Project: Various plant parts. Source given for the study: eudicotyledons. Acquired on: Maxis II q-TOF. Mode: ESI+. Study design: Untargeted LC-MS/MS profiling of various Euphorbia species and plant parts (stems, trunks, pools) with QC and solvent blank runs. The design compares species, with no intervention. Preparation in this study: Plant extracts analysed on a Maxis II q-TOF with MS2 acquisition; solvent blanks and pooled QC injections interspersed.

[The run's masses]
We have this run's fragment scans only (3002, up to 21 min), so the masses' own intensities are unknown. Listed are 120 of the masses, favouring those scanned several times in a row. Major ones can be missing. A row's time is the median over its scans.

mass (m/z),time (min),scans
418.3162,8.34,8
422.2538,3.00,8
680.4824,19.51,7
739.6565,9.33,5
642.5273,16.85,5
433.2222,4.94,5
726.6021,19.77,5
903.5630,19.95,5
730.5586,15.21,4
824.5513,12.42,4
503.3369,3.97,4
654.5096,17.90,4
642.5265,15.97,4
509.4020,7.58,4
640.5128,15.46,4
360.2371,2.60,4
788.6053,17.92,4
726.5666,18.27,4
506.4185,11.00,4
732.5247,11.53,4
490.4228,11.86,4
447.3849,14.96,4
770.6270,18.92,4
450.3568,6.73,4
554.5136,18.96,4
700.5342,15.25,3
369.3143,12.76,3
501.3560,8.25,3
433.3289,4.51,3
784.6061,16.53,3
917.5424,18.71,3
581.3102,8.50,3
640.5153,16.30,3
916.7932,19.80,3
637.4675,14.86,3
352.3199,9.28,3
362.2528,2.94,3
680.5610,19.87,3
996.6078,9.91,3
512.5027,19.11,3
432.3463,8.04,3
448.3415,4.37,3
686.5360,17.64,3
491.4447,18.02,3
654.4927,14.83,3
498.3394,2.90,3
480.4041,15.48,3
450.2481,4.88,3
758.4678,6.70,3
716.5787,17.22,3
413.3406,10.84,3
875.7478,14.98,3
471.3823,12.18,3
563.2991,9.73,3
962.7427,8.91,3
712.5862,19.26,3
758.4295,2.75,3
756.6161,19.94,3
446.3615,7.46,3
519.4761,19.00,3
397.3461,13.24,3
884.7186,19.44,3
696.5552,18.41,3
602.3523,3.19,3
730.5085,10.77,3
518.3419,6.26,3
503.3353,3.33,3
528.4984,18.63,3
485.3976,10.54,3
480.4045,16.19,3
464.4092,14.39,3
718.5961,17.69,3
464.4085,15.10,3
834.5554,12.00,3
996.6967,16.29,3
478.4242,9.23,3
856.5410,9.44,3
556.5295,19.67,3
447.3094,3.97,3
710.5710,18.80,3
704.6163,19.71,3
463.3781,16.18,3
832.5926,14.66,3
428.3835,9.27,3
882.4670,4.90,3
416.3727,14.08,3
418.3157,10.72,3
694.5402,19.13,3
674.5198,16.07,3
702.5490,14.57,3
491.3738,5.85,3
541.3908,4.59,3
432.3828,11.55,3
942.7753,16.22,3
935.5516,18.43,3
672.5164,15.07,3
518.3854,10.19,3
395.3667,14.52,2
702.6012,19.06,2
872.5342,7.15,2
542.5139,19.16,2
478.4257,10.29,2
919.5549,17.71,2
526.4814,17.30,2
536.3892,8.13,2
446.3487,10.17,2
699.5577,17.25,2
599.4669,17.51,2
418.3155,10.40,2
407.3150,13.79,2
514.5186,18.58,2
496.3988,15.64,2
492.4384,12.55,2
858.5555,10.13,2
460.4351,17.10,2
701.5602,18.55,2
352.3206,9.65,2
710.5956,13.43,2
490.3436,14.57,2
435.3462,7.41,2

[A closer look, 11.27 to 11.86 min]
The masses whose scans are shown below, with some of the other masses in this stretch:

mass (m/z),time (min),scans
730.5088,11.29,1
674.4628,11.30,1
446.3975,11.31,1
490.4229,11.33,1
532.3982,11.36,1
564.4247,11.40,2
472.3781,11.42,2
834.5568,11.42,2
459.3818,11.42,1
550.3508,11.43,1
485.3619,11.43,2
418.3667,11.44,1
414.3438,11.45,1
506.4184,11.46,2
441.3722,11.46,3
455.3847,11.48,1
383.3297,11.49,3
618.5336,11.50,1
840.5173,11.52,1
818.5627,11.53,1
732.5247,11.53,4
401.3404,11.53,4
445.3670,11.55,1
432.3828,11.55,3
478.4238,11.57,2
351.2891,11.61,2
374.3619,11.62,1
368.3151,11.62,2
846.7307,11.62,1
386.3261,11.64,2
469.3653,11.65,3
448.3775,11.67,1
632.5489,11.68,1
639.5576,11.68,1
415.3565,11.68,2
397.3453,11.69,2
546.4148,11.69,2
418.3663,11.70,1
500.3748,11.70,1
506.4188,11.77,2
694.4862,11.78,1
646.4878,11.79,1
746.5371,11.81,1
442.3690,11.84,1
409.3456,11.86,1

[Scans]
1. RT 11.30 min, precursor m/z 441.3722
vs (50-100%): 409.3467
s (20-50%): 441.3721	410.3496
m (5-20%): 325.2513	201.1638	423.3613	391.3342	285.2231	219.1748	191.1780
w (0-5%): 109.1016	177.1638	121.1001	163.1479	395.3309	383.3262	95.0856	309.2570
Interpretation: Composition C30H49O2+; not identified further. Confidence 0.99.
Fragment ions:
- 109.1016 C8H13+
- 191.1780 C14H23+
- 201.1638 C15H21+
- 219.1748 C15H23O+
- 285.2231 C20H29O+
- 325.2513 C23H33O+
- 391.3342 C29H43+
- 409.3467 C29H45O+ (CH4O lost)
- 423.3613 C30H47O+ (H2O lost)
- 441.3721 C30H49O2+ (precursor)

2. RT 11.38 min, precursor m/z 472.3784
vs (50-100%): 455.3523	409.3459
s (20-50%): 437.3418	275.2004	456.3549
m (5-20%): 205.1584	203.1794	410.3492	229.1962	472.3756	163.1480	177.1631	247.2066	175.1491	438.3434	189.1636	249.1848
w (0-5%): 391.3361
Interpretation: Likely formula C30H46O3 ([M+NH4]+, ion C30H50NO3+). Confidence 0.94.
Fragment ions:
- 177.1631 C13H21+
- 189.1636 C14H21+
- 203.1794 C15H23+
- 205.1584 C14H21O+
- 229.1962 C17H25+
- 247.2066 C17H27O+
- 249.1848 C16H25O2+
- 275.2004 C18H27O2+
- 391.3361 C29H43+
- 409.3459 C29H45O+ (CH5NO2 lost)
- 437.3418 C30H45O2+ (H2O + NH3 lost)
- 455.3523 C30H47O3+ (NH3 lost)
- 472.3756 C30H50NO3+ (precursor)

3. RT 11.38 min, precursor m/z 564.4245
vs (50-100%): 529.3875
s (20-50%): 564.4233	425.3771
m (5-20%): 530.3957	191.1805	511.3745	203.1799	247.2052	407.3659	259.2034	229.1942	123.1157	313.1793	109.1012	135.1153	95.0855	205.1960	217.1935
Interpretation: Likely formula C33H54O6 ([M+NH4]+, ion C33H58NO6+). Confidence 0.98.
Fragment ions:
- 95.0855 C7H11+
- 109.1012 C8H13+
- 191.1805 C14H23+
- 203.1799 C15H23+
- 205.1960 C15H25+
- 217.1935 C16H25+
- 229.1942 C17H25+
- 247.2052 C17H27O+
- 259.2034 C18H27O+
- 407.3659 C30H47+
- 425.3771 C30H49O+
- 511.3745 C33H51O4+ (2 H2O + NH3 lost)
- 529.3875 C33H53O5+ (H2O + NH3 lost)
- 564.4233 C33H58NO6+ (precursor)

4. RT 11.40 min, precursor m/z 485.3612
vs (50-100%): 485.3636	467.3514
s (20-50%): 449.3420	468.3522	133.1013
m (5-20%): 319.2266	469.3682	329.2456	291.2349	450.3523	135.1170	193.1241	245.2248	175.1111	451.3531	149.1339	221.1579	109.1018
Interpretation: Composition C31H49O4+; not identified further. Confidence 1.00.
Fragment ions:
- 109.1018 C8H13+
- 175.1111 C12H15O+
- 193.1241 C12H17O2+
- 245.2248 C18H29+
- 319.2266 C20H31O3+
- 329.2456 C22H33O2+
- 449.3420 C31H45O2+ (2 H2O lost)
- 467.3514 C31H47O3+ (H2O lost)
- 485.3636 C31H49O4+ (precursor)

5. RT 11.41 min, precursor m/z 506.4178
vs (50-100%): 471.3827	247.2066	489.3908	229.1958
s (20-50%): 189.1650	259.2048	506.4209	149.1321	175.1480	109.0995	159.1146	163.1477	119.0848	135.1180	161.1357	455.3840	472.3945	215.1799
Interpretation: Composition C31H56NO4+; not identified further. Confidence 0.97.
Fragment ions:
- 109.0995 C8H13+
- 119.0848 C9H11+
- 189.1650 C14H21+
- 215.1799 C16H23+
- 229.1958 C17H25+
- 247.2066 C17H27O+
- 259.2048 C18H27O+
- 471.3827 C31H51O3+ (H2O + NH3 lost)
- 489.3908 C31H53O4+ (NH3 lost)
- 506.4209 C31H56NO4+ (precursor)

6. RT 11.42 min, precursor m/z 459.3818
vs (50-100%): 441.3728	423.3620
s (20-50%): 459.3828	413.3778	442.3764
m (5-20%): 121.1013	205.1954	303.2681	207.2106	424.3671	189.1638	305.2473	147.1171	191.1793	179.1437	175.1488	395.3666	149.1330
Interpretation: Composition C30H51O3+; not identified further. Confidence 1.00.
Fragment ions:
- 179.1437 C12H19O+
- 189.1638 C14H21+
- 191.1793 C14H23+
- 205.1954 C15H25+
- 207.2106 C15H27+
- 303.2681 C21H35O+
- 305.2473 C20H33O2+
- 395.3666 C29H47+ (CH2O2 + H2O lost)
- 413.3778 C29H49O+ (CH2O2 lost)
- 423.3620 C30H47O+ (2 H2O lost)
- 441.3728 C30H49O2+ (H2O lost)
- 459.3828 C30H51O3+ (precursor)

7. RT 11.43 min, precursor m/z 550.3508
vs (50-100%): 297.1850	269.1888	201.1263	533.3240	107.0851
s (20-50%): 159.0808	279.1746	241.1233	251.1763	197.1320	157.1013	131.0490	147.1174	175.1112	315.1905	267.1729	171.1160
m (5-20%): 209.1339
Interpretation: Neutral losses: NH3 to 533.3240. Ranked ion formulas (unconfirmed): C27H53NO8P+, score 0.44; C34H48NO5+, score 0.27; C29H48N3O7+, score 0.13.

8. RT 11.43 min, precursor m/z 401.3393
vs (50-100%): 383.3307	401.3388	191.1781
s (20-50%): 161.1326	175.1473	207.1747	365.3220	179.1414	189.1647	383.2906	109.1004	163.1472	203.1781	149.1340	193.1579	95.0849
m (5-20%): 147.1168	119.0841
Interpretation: Composition C27H45O2+; not identified further. Confidence 1.00.
Fragment ions:
- 95.0849 C7H11+
- 109.1004 C8H13+
- 119.0841 C9H11+
- 179.1414 C12H19O+
- 189.1647 C14H21+
- 191.1781 C14H23+
- 193.1579 C13H21O+
- 203.1781 C15H23+
- 207.1747 C14H23O+
- 365.3220 C27H41+ (2 H2O lost)
- 383.3307 C27H43O+ (H2O lost)
- 401.3388 C27H45O2+ (precursor)

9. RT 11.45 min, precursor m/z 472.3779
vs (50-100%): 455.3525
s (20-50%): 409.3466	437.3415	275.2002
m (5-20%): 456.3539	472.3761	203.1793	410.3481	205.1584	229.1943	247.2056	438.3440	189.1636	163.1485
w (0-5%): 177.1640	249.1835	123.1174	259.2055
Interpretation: Likely formula C30H46O3 ([M+NH4]+, ion C30H50NO3+). Confidence 0.93.
Fragment ions:
- 177.1640 C13H21+
- 189.1636 C14H21+
- 203.1793 C15H23+
- 205.1584 C14H21O+
- 229.1943 C17H25+
- 247.2056 C17H27O+
- 249.1835 C16H25O2+
- 275.2002 C18H27O2+
- 409.3466 C29H45O+ (CH5NO2 lost)
- 437.3415 C30H45O2+ (H2O + NH3 lost)
- 455.3525 C30H47O3+ (NH3 lost)
- 472.3761 C30H50NO3+ (precursor)

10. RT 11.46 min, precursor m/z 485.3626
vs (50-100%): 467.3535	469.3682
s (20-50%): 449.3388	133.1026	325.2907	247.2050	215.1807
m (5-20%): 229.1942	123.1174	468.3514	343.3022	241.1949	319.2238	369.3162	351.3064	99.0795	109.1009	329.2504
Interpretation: Composition C31H49O4+; not identified further. This scan alone may not settle the call. Confidence 0.96.
Fragment ions:
- 99.0795 C6H11O+
- 109.1009 C8H13+
- 215.1807 C16H23+
- 229.1942 C17H25+
- 241.1949 C18H25+
- 247.2050 C17H27O+
- 319.2238 C20H31O3+
- 325.2907 C24H37+
- 329.2504 C22H33O2+
- 343.3022 C24H39O+
- 351.3064 C26H39+
- 369.3162 C26H41O+
- 449.3388 C31H45O2+ (2 H2O lost)
- 467.3535 C31H47O3+ (H2O lost)

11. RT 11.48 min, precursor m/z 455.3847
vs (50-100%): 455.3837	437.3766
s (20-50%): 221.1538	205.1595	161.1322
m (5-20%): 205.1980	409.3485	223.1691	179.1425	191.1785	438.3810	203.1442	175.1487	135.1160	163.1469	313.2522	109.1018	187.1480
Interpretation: Composition C31H51O2+; not identified further. Confidence 1.00.
Fragment ions:
- 109.1018 C8H13+
- 179.1425 C12H19O+
- 187.1480 C14H19+
- 191.1785 C14H23+
- 203.1442 C14H19O+
- 205.1595 C14H21O+
- 221.1538 C14H21O2+
- 223.1691 C14H23O2+
- 313.2522 C22H33O+
- 409.3485 C29H45O+ (C2H6O lost)
- 437.3766 C31H49O+ (H2O lost)
- 455.3837 C31H51O2+ (precursor)

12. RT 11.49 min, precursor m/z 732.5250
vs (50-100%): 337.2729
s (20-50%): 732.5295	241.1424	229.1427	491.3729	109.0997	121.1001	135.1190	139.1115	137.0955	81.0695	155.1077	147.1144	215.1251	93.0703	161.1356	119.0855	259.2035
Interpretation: Best ion formula, uncertain: C39H74NO11+. Confidence 0.53.
Fragment ions:
- 81.0695 C6H9+
- 93.0703 C7H9+
- 109.0997 C8H13+
- 119.0855 C9H11+
- 137.0955 C9H13O+
- 139.1115 C9H15O+
- 155.1077 C9H15O2+
- 215.1251 C11H19O4+
- 229.1427 C12H21O4+
- 241.1424 C13H21O4+
- 259.2035 C18H27O+
- 337.2729 C21H37O3+
- 732.5295 C39H74NO11+ (precursor)

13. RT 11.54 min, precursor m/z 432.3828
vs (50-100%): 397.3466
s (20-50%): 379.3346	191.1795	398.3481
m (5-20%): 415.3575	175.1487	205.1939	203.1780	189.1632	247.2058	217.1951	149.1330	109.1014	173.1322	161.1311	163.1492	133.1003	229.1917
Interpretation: Likely formula C28H46O2 ([M+NH4]+, ion C28H50NO2+). Confidence 0.99.
Fragment ions:
- 109.1014 C8H13+
- 173.1322 C13H17+
- 189.1632 C14H21+
- 191.1795 C14H23+
- 203.1780 C15H23+
- 205.1939 C15H25+
- 217.1951 C16H25+
- 247.2058 C17H27O+
- 379.3346 C28H43+ (2 H2O + NH3 lost)
- 397.3466 C28H45O+ (H2O + NH3 lost)
- 415.3575 C28H47O2+ (NH3 lost)

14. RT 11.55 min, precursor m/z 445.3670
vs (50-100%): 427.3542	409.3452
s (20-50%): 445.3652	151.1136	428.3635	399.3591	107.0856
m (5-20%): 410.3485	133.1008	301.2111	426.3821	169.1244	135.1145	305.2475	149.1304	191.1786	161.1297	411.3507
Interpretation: Composition C29H49O3+; not identified further. Confidence 0.97.
Fragment ions:
- 107.0856 C8H11+
- 191.1786 C14H23+
- 305.2475 C20H33O2+
- 399.3591 C28H47O+ (CH2O2 lost)
- 409.3452 C29H45O+ (2 H2O lost)
- 427.3542 C29H47O2+ (H2O lost)
- 445.3652 C29H49O3+ (precursor)

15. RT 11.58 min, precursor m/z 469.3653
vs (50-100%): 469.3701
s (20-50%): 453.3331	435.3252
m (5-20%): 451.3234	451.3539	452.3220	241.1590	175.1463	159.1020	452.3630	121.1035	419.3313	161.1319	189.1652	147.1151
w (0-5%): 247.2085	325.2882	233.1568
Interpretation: Neutral losses: H2O to 451.3539. Ranked ion formulas (unconfirmed): C26H49N2O5+, score 0.42.

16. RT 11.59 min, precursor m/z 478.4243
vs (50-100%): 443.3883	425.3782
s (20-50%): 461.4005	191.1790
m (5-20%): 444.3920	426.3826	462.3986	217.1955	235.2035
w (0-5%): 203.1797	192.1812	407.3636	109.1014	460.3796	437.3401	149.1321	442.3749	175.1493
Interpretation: Tentatively Cabraleadiol, CC(C)(O)C1CCC(C)(C2CCC3(C)C2CCC2C4(C)CCC(O)C(C)(C)C4CCC23C)O1 or a related isomer (C30H52O3, [M+NH4]+). Confidence 0.50.
Fragment ions:
- 191.1790 C14H23+
- 217.1955 C16H25+
- 235.2035 C16H27O+
- 425.3782 C30H49O+ (2 H2O + NH3 lost)
- 443.3883 C30H51O2+ (H2O + NH3 lost)
- 461.4005 C30H53O3+ (NH3 lost)
- 462.3986 C29H52NO3+ (CH4 lost)
Candidates for C30H52O3 [M+NH4]+, with the chance of each:
- 0.14 Cabraleadiol, CC(C)(O)C1CCC(C)(C2CCC3(C)C2CCC2C4(C)CCC(O)C(C)(C)C4CCC23C)O1
- 0.04 C=C(CCC(O)C(C)(C)O)C1CCC2(C)C1CCC1C3(C)CCC(O)C(C)(C)C3CCC12C
- 0.03 Protopanaxadiol, CC(C)=CCCC(C)(O)C1CCC2(C)C1C(O)CC1C3(C)CCC(O)C(C)(C)C3CCC12C
- 0.79 not listed

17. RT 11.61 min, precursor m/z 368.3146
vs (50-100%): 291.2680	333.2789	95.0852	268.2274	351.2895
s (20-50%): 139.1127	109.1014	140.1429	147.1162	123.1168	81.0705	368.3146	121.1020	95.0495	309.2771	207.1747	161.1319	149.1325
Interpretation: Composition C22H42NO3+; not identified further. Confidence 1.00.
Fragment ions:
- 81.0705 C6H9+
- 95.0495 C6H7O+
- 95.0852 C7H11+
- 109.1014 C8H13+
- 139.1127 C9H15O+
- 207.1747 C14H23O+
- 268.2274 C16H30NO2+
- 291.2680 C20H35O+ (C2H7NO2 lost)
- 309.2771 C20H37O2+ (C2H5NO lost)
- 333.2789 C22H37O2+ (H2O + NH3 lost)
- 351.2895 C22H39O3+ (NH3 lost)
- 368.3146 C22H42NO3+ (precursor)

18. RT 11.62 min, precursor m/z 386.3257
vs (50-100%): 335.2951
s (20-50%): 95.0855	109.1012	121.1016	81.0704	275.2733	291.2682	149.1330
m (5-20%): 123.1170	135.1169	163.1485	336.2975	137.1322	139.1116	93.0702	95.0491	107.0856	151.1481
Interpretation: Likely formula C22H40O4 ([M+NH4]+, ion C22H44NO4+). Confidence 1.00.
Fragment ions:
- 81.0704 C6H9+
- 93.0702 C7H9+
- 95.0491 C6H7O+
- 95.0855 C7H11+
- 107.0856 C8H11+
- 109.1012 C8H13+
- 137.1322 C10H17+
- 139.1116 C9H15O+
- 151.1481 C11H19+
- 275.2733 C20H35+
- 291.2682 C20H35O+

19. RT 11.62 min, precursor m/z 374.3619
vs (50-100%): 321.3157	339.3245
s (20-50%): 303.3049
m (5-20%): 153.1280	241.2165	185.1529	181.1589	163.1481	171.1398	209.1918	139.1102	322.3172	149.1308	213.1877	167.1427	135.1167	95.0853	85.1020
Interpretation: Likely formula C22H44O3 ([M+NH4]+, ion C22H48NO3+). Confidence 0.92. Class: Fatty Acyls.
Fragment ions:
- 85.1020 C6H13+
- 95.0853 C7H11+
- 139.1102 C9H15O+
- 153.1280 C10H17O+
- 167.1427 C11H19O+
- 181.1589 C12H21O+
- 185.1529 C11H21O2+
- 303.3049 C22H39+
- 321.3157 C22H41O+ (2 H2O + NH3 lost)
- 339.3245 C22H43O2+ (H2O + NH3 lost)

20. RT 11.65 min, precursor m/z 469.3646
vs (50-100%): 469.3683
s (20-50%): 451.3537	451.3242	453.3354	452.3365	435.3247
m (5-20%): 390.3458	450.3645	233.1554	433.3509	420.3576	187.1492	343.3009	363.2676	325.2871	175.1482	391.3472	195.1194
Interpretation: Neutral losses: NH3 to 452.3365, H2O to 451.3537. Ranked ion formulas (unconfirmed): C26H49N2O5+, score 0.89. If C26H49N2O5+: fragments: 453.3354 C25H45N2O5+, 452.3365 C26H46NO5+, 451.3537 C26H47N2O4+, 435.3247 C25H43N2O4+, 343.3009 C24H39O+, 233.1554 C15H21O2+, 187.1492 C14H19+.

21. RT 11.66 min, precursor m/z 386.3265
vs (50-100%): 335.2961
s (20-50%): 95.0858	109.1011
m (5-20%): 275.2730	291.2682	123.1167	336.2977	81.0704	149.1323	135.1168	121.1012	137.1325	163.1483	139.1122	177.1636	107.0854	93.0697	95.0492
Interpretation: Likely formula C22H40O4 ([M+NH4]+, ion C22H44NO4+). Confidence 1.00.
Fragment ions:
- 81.0704 C6H9+
- 93.0697 C7H9+
- 95.0492 C6H7O+
- 95.0858 C7H11+
- 107.0854 C8H11+
- 109.1011 C8H13+
- 137.1325 C10H17+
- 139.1122 C9H15O+
- 177.1636 C13H21+
- 275.2730 C20H35+
- 291.2682 C20H35O+

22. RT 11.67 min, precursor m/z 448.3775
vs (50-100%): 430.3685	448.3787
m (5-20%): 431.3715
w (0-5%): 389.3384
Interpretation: Composition C28H50NO3+; not identified further. Confidence 0.94.
Fragment ions:
- 430.3685 C28H48NO2+ (H2O lost)
- 448.3787 C28H50NO3+ (precursor)

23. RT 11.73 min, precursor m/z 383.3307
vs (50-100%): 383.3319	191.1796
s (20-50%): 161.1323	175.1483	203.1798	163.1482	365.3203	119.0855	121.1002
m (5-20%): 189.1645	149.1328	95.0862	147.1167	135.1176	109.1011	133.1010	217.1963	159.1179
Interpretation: Composition C27H43O+; not identified further. Confidence 0.99.
Fragment ions:
- 95.0862 C7H11+
- 109.1011 C8H13+
- 119.0855 C9H11+
- 189.1645 C14H21+
- 191.1796 C14H23+
- 203.1798 C15H23+
- 217.1963 C16H25+
- 365.3203 C27H41+ (H2O lost)
- 383.3319 C27H43O+ (precursor)

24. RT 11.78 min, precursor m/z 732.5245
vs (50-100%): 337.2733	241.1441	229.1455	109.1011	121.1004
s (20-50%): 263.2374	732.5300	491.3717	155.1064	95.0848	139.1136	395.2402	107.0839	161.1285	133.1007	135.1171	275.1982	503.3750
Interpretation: Not annotated.

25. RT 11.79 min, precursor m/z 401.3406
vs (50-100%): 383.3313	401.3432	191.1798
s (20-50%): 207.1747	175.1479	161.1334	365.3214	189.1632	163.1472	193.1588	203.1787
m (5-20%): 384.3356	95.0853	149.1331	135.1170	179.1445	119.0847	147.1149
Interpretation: Likely formula C27H44O2 ([M+H]+, ion C27H45O2+). Confidence 0.81.
Fragment ions:
- 95.0853 C7H11+
- 119.0847 C9H11+
- 179.1445 C12H19O+
- 189.1632 C14H21+
- 191.1798 C14H23+
- 193.1588 C13H21O+
- 203.1787 C15H23+
- 207.1747 C14H23O+
- 365.3214 C27H41+ (2 H2O lost)
- 383.3313 C27H43O+ (H2O lost)
- 401.3432 C27H45O2+ (precursor)
Candidates for C27H44O2 [M+H]+, with the chance of each:
- 0.10 CC1(C)C(O)CCC2(C)C1CCC1(C)C2CCC2C1(C)CCC1(C)CCC3OC321
- 0.09 CC12CCC(=O)C1C1CCC3C4(C)CCC(O)C(C)(C)C4CCC3(C)C1(C)CC2
- 0.81 not listed

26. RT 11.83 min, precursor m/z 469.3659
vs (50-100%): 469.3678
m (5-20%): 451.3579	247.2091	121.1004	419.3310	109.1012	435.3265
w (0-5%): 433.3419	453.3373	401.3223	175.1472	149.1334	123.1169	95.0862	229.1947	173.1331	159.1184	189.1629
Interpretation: Neutral losses: H2O to 451.3579, 2 H2O to 433.3419. Low-mass fragments fit 95.0862 C7H11+.

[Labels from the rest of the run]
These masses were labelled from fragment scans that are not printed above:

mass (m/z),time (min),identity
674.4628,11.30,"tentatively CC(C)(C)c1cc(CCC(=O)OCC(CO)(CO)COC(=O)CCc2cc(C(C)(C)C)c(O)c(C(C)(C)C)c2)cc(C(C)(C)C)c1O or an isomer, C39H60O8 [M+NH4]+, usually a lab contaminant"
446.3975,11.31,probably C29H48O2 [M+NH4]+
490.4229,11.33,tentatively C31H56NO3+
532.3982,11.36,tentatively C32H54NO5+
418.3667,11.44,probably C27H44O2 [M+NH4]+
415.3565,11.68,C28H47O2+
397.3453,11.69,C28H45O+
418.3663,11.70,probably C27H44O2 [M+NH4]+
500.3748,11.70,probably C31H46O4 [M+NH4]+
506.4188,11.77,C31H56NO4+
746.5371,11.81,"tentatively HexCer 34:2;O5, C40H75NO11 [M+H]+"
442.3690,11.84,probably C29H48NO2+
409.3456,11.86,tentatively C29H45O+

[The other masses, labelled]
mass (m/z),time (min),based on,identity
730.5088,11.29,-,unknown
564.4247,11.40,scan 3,probably C33H54O6 [M+NH4]+
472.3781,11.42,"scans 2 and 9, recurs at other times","probably C30H46O3 [M+NH4]+ (perhaps background, or a peak's tail)"
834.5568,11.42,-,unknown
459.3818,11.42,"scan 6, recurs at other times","C30H51O3+ (perhaps background, or a peak's tail)"
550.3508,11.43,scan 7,unknown
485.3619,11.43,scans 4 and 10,C31H49O4+
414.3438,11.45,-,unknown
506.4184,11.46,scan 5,C31H56NO4+
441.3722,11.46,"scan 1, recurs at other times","C30H49O2+ (perhaps background, or a peak's tail)"
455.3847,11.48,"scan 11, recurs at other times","C31H51O2+ (perhaps background, or a peak's tail)"
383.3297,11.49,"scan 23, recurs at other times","C27H43O+ (perhaps background, or a peak's tail)"
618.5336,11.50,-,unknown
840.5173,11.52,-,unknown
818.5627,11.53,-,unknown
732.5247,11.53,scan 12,tentatively C39H74NO11+
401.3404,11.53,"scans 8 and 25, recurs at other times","probably C27H44O2 [M+H]+ (perhaps background, or a peak's tail)"
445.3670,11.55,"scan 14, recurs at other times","C29H49O3+ (perhaps background, or a peak's tail)"
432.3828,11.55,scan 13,probably C28H46O2 [M+NH4]+
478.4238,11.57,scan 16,"tentatively Cabraleadiol or an isomer, C30H52O3 [M+NH4]+"
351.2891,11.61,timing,probably [M+H-H2O]+ of the molecule that gives 386.3261 (C22H40O4)
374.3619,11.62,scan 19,probably C22H44O3 [M+NH4]+
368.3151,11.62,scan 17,C22H42NO3+
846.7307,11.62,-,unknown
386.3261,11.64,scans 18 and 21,probably C22H40O4 [M+NH4]+
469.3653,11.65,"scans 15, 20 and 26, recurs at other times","unknown (perhaps background, or a peak's tail)"
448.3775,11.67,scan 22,C28H50NO3+
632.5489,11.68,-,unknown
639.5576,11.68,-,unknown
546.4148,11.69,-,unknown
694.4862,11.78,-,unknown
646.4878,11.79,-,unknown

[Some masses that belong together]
- At 11.64 min, 2 masses probably come from one molecule, C22H40O4: 386.3261 [M+NH4]+ and 351.2891 [M+H-H2O]+.